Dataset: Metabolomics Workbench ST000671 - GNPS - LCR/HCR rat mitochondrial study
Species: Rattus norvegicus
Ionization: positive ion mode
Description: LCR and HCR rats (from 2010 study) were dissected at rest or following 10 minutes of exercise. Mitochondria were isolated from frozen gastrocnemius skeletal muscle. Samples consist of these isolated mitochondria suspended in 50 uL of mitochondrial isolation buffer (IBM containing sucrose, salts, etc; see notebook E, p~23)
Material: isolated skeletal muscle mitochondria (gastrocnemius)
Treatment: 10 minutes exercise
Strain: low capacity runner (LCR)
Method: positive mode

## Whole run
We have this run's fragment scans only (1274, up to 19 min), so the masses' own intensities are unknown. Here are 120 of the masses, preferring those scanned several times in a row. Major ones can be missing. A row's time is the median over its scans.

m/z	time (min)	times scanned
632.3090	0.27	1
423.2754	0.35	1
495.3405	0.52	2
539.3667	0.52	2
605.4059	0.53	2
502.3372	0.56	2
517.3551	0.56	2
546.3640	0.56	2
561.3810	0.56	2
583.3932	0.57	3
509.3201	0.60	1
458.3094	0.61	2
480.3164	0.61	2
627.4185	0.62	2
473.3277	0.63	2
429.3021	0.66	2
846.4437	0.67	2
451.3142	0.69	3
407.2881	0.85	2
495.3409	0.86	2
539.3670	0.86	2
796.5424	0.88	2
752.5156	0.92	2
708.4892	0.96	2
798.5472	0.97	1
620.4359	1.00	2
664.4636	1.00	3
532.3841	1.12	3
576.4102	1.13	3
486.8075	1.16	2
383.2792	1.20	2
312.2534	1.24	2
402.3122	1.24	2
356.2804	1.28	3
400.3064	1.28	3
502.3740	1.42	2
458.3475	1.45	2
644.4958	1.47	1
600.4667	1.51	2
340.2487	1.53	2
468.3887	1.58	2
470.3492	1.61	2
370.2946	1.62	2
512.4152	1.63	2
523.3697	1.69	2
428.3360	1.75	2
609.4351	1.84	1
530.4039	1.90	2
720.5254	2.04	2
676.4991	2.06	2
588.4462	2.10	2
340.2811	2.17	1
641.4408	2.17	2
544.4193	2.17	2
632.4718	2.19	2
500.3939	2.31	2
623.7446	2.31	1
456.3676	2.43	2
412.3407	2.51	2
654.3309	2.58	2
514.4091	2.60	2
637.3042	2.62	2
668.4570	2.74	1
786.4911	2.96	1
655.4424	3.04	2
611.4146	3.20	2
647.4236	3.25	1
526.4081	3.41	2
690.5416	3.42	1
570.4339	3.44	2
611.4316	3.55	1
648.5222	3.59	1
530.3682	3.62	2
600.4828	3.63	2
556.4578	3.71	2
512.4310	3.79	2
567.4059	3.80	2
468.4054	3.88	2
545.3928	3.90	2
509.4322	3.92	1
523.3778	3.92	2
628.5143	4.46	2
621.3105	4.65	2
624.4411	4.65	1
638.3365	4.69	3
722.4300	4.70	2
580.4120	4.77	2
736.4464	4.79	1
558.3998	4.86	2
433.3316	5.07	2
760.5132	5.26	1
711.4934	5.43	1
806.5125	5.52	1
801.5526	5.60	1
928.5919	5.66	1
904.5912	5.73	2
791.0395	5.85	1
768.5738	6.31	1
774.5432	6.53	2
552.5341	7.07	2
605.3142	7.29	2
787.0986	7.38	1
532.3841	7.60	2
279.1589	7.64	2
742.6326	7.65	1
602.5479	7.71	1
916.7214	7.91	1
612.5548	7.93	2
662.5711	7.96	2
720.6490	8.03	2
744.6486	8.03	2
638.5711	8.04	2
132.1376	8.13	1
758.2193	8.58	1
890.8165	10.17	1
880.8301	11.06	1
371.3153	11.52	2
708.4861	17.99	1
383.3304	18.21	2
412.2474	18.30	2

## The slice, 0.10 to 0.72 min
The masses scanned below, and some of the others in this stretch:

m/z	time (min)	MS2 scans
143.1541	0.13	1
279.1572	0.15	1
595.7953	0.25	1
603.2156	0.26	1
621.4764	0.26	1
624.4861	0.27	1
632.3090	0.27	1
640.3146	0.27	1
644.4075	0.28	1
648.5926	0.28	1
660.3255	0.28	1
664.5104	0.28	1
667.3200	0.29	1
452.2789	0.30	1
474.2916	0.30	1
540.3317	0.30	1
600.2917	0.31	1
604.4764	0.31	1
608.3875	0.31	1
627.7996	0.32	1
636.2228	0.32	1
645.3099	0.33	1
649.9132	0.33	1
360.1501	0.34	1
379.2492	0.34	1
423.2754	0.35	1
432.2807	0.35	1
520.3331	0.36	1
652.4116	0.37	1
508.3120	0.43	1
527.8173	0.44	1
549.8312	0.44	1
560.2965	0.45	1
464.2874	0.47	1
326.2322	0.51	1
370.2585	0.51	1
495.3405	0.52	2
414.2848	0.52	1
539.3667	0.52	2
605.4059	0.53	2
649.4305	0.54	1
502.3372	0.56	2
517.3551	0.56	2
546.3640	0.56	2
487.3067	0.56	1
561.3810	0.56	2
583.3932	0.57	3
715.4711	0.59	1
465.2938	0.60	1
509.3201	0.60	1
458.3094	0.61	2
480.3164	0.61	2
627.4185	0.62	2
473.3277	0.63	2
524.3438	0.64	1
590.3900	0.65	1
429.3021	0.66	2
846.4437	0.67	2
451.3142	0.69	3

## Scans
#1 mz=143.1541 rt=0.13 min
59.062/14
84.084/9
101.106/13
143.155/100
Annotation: Best ion formula, uncertain: C8H19N2+. Another ion of the same compound would help confirm this.

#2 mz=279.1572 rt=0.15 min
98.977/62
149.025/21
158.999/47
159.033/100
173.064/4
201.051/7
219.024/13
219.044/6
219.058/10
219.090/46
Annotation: Probably not a sample metabolite as such: calcium adduct ion, CaC10H27N2O4+.

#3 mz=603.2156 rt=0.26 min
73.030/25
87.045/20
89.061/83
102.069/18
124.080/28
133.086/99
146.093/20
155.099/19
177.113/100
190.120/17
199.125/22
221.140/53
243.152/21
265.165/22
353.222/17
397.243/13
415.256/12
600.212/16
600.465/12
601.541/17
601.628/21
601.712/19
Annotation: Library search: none. No confident formula. By mass alone: 133.086 C6H13O3+, 87.045 C4H7O2+. Possible markers: 133.086 (polyethylene glycol unit).

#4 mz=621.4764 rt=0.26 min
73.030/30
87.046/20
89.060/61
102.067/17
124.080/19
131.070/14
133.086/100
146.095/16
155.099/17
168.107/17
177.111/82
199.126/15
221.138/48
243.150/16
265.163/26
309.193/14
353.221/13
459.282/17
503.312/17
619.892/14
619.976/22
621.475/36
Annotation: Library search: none. No confident formula. By mass alone: 89.060 C4H9O2+. Possible markers: 89.060 (polyethylene glycol unit).

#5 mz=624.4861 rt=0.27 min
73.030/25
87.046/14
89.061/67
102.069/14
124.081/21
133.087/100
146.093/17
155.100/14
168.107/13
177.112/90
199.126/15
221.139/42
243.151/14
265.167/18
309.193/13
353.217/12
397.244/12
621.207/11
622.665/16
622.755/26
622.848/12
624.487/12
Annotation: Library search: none. No confident formula. By mass alone: 133.087 C6H13O3+, 89.061 C4H9O2+. Possible markers: 133.087 (polyethylene glycol unit), 89.061 (polyethylene glycol unit).

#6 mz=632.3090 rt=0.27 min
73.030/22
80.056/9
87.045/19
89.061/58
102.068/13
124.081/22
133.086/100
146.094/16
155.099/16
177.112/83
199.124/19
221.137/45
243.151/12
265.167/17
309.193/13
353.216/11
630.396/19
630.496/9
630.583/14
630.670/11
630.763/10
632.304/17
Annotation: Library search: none. No confident formula. By mass alone: 133.086 C6H13O3+, 87.045 C4H7O2+. Possible markers: 133.086 (polyethylene glycol unit).

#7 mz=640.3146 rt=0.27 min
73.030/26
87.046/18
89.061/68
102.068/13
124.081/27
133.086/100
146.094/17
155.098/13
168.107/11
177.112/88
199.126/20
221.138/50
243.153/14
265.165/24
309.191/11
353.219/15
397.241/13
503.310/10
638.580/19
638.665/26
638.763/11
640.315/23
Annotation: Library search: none. No confident formula. By mass alone: 89.061 C4H9O2+. Possible markers: 89.061 (polyethylene glycol unit).

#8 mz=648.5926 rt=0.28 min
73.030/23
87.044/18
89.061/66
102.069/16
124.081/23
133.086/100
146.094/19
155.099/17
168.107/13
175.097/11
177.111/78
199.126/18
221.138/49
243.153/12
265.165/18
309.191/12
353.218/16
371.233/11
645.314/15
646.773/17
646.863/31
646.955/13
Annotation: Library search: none. No confident formula. By mass alone: 133.086 C6H13O3+, 87.044 C4H7O2+. Possible markers: 133.086 (polyethylene glycol unit).

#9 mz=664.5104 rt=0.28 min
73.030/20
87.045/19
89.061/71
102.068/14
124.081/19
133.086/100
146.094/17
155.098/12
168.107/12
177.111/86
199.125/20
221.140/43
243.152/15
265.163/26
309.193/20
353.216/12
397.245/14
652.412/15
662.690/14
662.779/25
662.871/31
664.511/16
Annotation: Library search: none. No confident formula. By mass alone: 87.045 C4H7O2+.

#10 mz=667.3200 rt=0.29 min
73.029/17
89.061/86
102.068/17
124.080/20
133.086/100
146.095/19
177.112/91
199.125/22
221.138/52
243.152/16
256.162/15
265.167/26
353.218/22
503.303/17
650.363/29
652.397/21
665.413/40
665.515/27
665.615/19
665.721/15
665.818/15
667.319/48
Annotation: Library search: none. No confident formula. By mass alone: 133.086 C6H13O3+, 73.029 C3H5O2+. Possible markers: 133.086 (polyethylene glycol unit).

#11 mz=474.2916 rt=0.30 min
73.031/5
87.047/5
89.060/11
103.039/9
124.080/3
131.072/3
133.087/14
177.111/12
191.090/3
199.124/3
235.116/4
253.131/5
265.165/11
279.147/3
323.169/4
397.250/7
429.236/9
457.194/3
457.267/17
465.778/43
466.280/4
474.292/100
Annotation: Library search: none. No confident formula. Mass differences fit NH3 to 457.267, C2H7N to 429.236. By mass alone: 133.087 C6H13O3+, 103.039 C4H7O3+, 89.060 C4H9O2+. Possible markers: 133.087 (polyethylene glycol unit), 89.060 (polyethylene glycol unit).

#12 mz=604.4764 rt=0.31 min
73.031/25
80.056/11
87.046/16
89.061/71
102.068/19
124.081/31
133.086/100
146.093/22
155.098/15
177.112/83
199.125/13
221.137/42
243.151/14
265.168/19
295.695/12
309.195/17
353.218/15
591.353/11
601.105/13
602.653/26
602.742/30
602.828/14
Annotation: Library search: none. No confident formula. By mass alone: 133.086 C6H13O3+. Possible markers: 133.086 (polyethylene glycol unit).

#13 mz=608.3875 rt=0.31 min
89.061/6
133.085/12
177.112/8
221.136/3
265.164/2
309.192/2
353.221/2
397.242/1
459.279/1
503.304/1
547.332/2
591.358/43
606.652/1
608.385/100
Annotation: Likely HO-PEG13-OH, OCCOCCOCCOCCOCCOCCOCCOCCOCCOCCOCCOCCOCCO (C26H54O14, [M+NH4]+). Likely class: Organooxygen compounds.
Ranked candidates for C26H54O14 [M+NH4]+:
HO-PEG13-OH, OCCOCCOCCOCCOCCOCCOCCOCCOCCOCCOCCOCCOCCO (0.83)
other (0.17)
Peaks:
608.385 C26H58NO14+ (precursor)
591.358 C26H55O14+ loss of NH3
309.192 C14H29O7+
265.164 C12H25O6+
177.112 C8H17O4+
133.085 C6H13O3+

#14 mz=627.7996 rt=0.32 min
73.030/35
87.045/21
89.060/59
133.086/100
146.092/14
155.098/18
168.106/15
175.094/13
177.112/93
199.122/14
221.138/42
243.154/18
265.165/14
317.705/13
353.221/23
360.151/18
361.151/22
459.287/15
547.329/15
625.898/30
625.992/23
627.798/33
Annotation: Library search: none. No confident formula. By mass alone: 146.092 C5H12N3O2+, 89.060 C4H9O2+, 87.045 C4H7O2+. Possible markers: 89.060 (polyethylene glycol unit).

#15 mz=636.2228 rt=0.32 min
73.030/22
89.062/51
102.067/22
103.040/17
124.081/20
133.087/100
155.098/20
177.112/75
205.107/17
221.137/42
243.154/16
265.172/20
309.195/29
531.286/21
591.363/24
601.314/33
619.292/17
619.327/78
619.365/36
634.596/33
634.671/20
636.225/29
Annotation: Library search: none. No confident formula. By mass alone: 133.087 C6H13O3+, 103.040 C4H7O3+. Possible markers: 133.087 (polyethylene glycol unit).

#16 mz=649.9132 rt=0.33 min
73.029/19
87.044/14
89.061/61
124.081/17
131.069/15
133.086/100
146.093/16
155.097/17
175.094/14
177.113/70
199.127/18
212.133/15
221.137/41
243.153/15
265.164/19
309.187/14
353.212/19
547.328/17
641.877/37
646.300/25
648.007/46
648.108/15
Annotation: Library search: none. No confident formula. By mass alone: 87.044 C4H7O2+, 73.029 C3H5O2+.

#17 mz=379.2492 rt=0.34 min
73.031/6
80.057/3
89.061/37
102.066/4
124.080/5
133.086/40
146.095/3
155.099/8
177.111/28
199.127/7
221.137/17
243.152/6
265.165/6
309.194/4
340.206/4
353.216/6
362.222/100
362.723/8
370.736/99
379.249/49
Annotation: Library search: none. No confident formula. Mass differences fit NH3 to 362.222. By mass alone: 133.086 C6H13O3+. Possible markers: 133.086 (polyethylene glycol unit).

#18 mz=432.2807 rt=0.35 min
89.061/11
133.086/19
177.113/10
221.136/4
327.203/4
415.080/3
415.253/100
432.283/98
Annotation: Likely Nonaethylene glycol, OCCOCCOCCOCCOCCOCCOCCOCCOCCO (C18H38O10, [M+NH4]+). Likely class: Organooxygen compounds.
Ranked candidates for C18H38O10 [M+NH4]+:
Nonaethylene glycol, OCCOCCOCCOCCOCCOCCOCCOCCOCCO (0.86)
other (0.14)
Peaks:
432.283 C18H42NO10+ (precursor)
415.253 C18H39O10+ loss of NH3
177.113 C8H17O4+
133.086 C6H13O3+

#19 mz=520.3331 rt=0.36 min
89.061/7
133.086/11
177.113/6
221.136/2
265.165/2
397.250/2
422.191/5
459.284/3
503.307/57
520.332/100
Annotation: Likely undecaethylene glycol, OCCOCCOCCOCCOCCOCCOCCOCCOCCOCCOCCO (C22H46O12, [M+NH4]+). Likely class: Organooxygen compounds.
Ranked candidates for C22H46O12 [M+NH4]+:
undecaethylene glycol, OCCOCCOCCOCCOCCOCCOCCOCCOCCOCCOCCO (0.83)
other (0.17)
Peaks:
520.332 C22H50NO12+ (precursor)
503.307 C22H47O12+ loss of NH3
177.113 C8H17O4+
133.086 C6H13O3+

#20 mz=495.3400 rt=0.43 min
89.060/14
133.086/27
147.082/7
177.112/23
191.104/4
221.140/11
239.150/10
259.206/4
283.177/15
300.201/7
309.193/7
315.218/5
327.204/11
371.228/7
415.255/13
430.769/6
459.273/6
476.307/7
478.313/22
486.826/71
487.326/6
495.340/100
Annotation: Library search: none. No confident formula. Mass differences fit NH3 to 478.313. By mass alone: 89.060 C4H9O2+. Possible markers: 89.060 (polyethylene glycol unit).

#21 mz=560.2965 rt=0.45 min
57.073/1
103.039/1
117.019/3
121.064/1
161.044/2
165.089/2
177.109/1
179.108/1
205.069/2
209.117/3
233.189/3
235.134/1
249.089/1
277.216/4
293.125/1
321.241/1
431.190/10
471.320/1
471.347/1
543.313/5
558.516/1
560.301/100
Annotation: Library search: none. No confident formula. By mass alone: 117.019 C4H5O4+, 103.039 C4H7O3+.

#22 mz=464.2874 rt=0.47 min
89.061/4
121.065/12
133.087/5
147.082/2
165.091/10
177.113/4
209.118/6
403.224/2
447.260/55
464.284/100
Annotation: Likely OCCOCCOCCOCCOCCOCCOCCOCCOc1ccccc1 (C22H38O9, [M+NH4]+).
Ranked candidates for C22H38O9 [M+NH4]+:
OCCOCCOCCOCCOCCOCCOCCOCCOc1ccccc1 (0.73)
other (0.27)
Peaks:
464.284 C22H42NO9+ (precursor)
447.260 C22H39O9+ loss of NH3
209.118 C12H17O3+
177.113 C8H17O4+
165.091 C10H13O2+
133.087 C6H13O3+
121.065 C8H9O+

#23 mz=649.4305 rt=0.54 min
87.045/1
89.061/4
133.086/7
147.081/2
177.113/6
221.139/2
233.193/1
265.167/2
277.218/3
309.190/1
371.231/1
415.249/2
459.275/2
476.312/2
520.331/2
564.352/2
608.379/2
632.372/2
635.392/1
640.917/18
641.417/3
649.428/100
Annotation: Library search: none. No confident formula. By mass alone: 133.086 C6H13O3+. Possible markers: 133.086 (polyethylene glycol unit).

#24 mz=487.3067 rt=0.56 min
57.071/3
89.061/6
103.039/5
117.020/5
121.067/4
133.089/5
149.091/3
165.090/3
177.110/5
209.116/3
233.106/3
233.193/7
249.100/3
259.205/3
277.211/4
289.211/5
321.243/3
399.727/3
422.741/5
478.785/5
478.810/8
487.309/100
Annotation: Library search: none. No confident formula. By mass alone: 103.039 C4H7O3+.

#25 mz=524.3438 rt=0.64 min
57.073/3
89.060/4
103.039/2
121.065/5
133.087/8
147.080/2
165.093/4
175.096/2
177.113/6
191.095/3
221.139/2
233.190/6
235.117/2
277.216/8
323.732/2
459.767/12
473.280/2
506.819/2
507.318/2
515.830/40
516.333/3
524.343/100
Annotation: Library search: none. No confident formula. By mass alone: 133.087 C6H13O3+, 103.039 C4H7O3+, 89.060 C4H9O2+. Possible markers: 133.087 (polyethylene glycol unit).

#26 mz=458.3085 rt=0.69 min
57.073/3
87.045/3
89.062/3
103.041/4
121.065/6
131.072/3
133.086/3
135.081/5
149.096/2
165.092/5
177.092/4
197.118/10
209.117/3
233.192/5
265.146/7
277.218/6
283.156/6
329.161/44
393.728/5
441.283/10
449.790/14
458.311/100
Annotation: Ion C24H44NO7+, likely [M+NH4]+ of C24H40O7; structure open.
Ranked candidates for C24H40O7 [M+NH4]+:
CC(C)(C)CC(C)(C)c1ccc(OCCOCCOCCOCCOCC(=O)O)cc1 (in silico) (0.12)
CCCCCC(C)(C)c1ccc(OCCOCCOCCOCCOCC(=O)O)cc1 (0.10)
other (0.78)
Peaks:
458.311 C24H44NO7+ (precursor)
441.283 C24H41O7+ loss of NH3
329.161 C16H25O7+ loss of C8H19N
283.156 C15H23O5+ loss of C9H21NO2
209.117 C12H17O3+
197.118 C11H17O3+
177.092 C11H13O2+
165.092 C10H13O2+
149.096 C10H13O+
135.081 C9H11O+
121.065 C8H9O+
87.045 C4H7O2+

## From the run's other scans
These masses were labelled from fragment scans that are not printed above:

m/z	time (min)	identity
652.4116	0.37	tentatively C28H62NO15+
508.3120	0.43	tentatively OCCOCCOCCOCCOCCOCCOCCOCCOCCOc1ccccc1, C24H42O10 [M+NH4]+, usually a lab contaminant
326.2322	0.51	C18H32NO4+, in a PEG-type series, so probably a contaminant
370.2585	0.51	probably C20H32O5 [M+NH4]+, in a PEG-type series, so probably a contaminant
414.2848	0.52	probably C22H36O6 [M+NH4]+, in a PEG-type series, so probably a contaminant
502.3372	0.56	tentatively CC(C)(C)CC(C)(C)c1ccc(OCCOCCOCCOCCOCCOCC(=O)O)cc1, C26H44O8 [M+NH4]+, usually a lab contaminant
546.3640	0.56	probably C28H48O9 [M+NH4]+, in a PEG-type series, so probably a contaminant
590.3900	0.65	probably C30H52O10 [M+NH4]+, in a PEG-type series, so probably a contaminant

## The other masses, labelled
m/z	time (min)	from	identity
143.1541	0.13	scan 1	tentatively C8H19N2+
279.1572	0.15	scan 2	probably a calcium adduct ion
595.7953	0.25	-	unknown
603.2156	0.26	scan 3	unknown
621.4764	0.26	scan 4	unknown
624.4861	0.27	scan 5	unknown
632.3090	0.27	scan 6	unknown
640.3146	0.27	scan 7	unknown
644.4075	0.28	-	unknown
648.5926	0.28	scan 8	unknown
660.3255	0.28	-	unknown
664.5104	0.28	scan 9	unknown
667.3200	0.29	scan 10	unknown
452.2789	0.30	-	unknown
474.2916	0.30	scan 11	unknown
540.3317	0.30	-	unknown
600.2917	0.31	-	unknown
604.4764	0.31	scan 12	unknown
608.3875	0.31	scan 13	likely HO-PEG13-OH, C26H54O14 [M+NH4]+, usually a lab contaminant
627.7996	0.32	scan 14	unknown
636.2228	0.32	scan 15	unknown
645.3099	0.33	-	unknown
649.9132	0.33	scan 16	unknown
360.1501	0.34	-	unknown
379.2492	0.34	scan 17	unknown
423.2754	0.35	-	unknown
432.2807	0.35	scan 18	likely Nonaethylene glycol, C18H38O10 [M+NH4]+, usually a lab contaminant
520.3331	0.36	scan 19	likely undecaethylene glycol, C22H46O12 [M+NH4]+, usually a lab contaminant
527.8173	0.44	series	likely an ethoxylated polymer, in a series 44.026 Da apart in neutral mass
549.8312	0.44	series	likely an ethoxylated polymer, in a series 44.026 Da apart in neutral mass
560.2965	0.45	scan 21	unknown
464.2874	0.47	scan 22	likely OCCOCCOCCOCCOCCOCCOCCOCCOc1ccccc1, C22H38O9 [M+NH4]+, usually a lab contaminant
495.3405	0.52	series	likely an ethoxylated polymer, in a series 44.026 Da apart in neutral mass
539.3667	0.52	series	likely an ethoxylated polymer, in a series 44.026 Da apart in neutral mass
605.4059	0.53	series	likely an ethoxylated polymer, in a series 44.026 Da apart in neutral mass
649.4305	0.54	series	likely an ethoxylated polymer, in a series 44.026 Da apart in neutral mass
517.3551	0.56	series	likely an ethoxylated polymer, in a series 44.026 Da apart in neutral mass
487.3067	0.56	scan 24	unknown
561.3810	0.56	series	likely an ethoxylated polymer, in a series 44.026 Da apart in neutral mass
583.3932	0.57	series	likely an ethoxylated polymer, in a series 44.026 Da apart in neutral mass
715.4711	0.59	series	likely an ethoxylated polymer, in a series 44.026 Da apart in neutral mass
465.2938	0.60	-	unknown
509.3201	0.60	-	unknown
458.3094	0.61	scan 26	probably C24H40O7 [M+NH4]+, in a PEG-type series, so probably a contaminant
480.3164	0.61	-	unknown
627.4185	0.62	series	likely an ethoxylated polymer, in a series 44.026 Da apart in neutral mass
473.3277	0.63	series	likely an ethoxylated polymer, in a series 44.026 Da apart in neutral mass
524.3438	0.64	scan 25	unknown
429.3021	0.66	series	likely an ethoxylated polymer, in a series 44.026 Da apart in neutral mass
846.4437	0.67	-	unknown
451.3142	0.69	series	likely an ethoxylated polymer, in a series 44.026 Da apart in neutral mass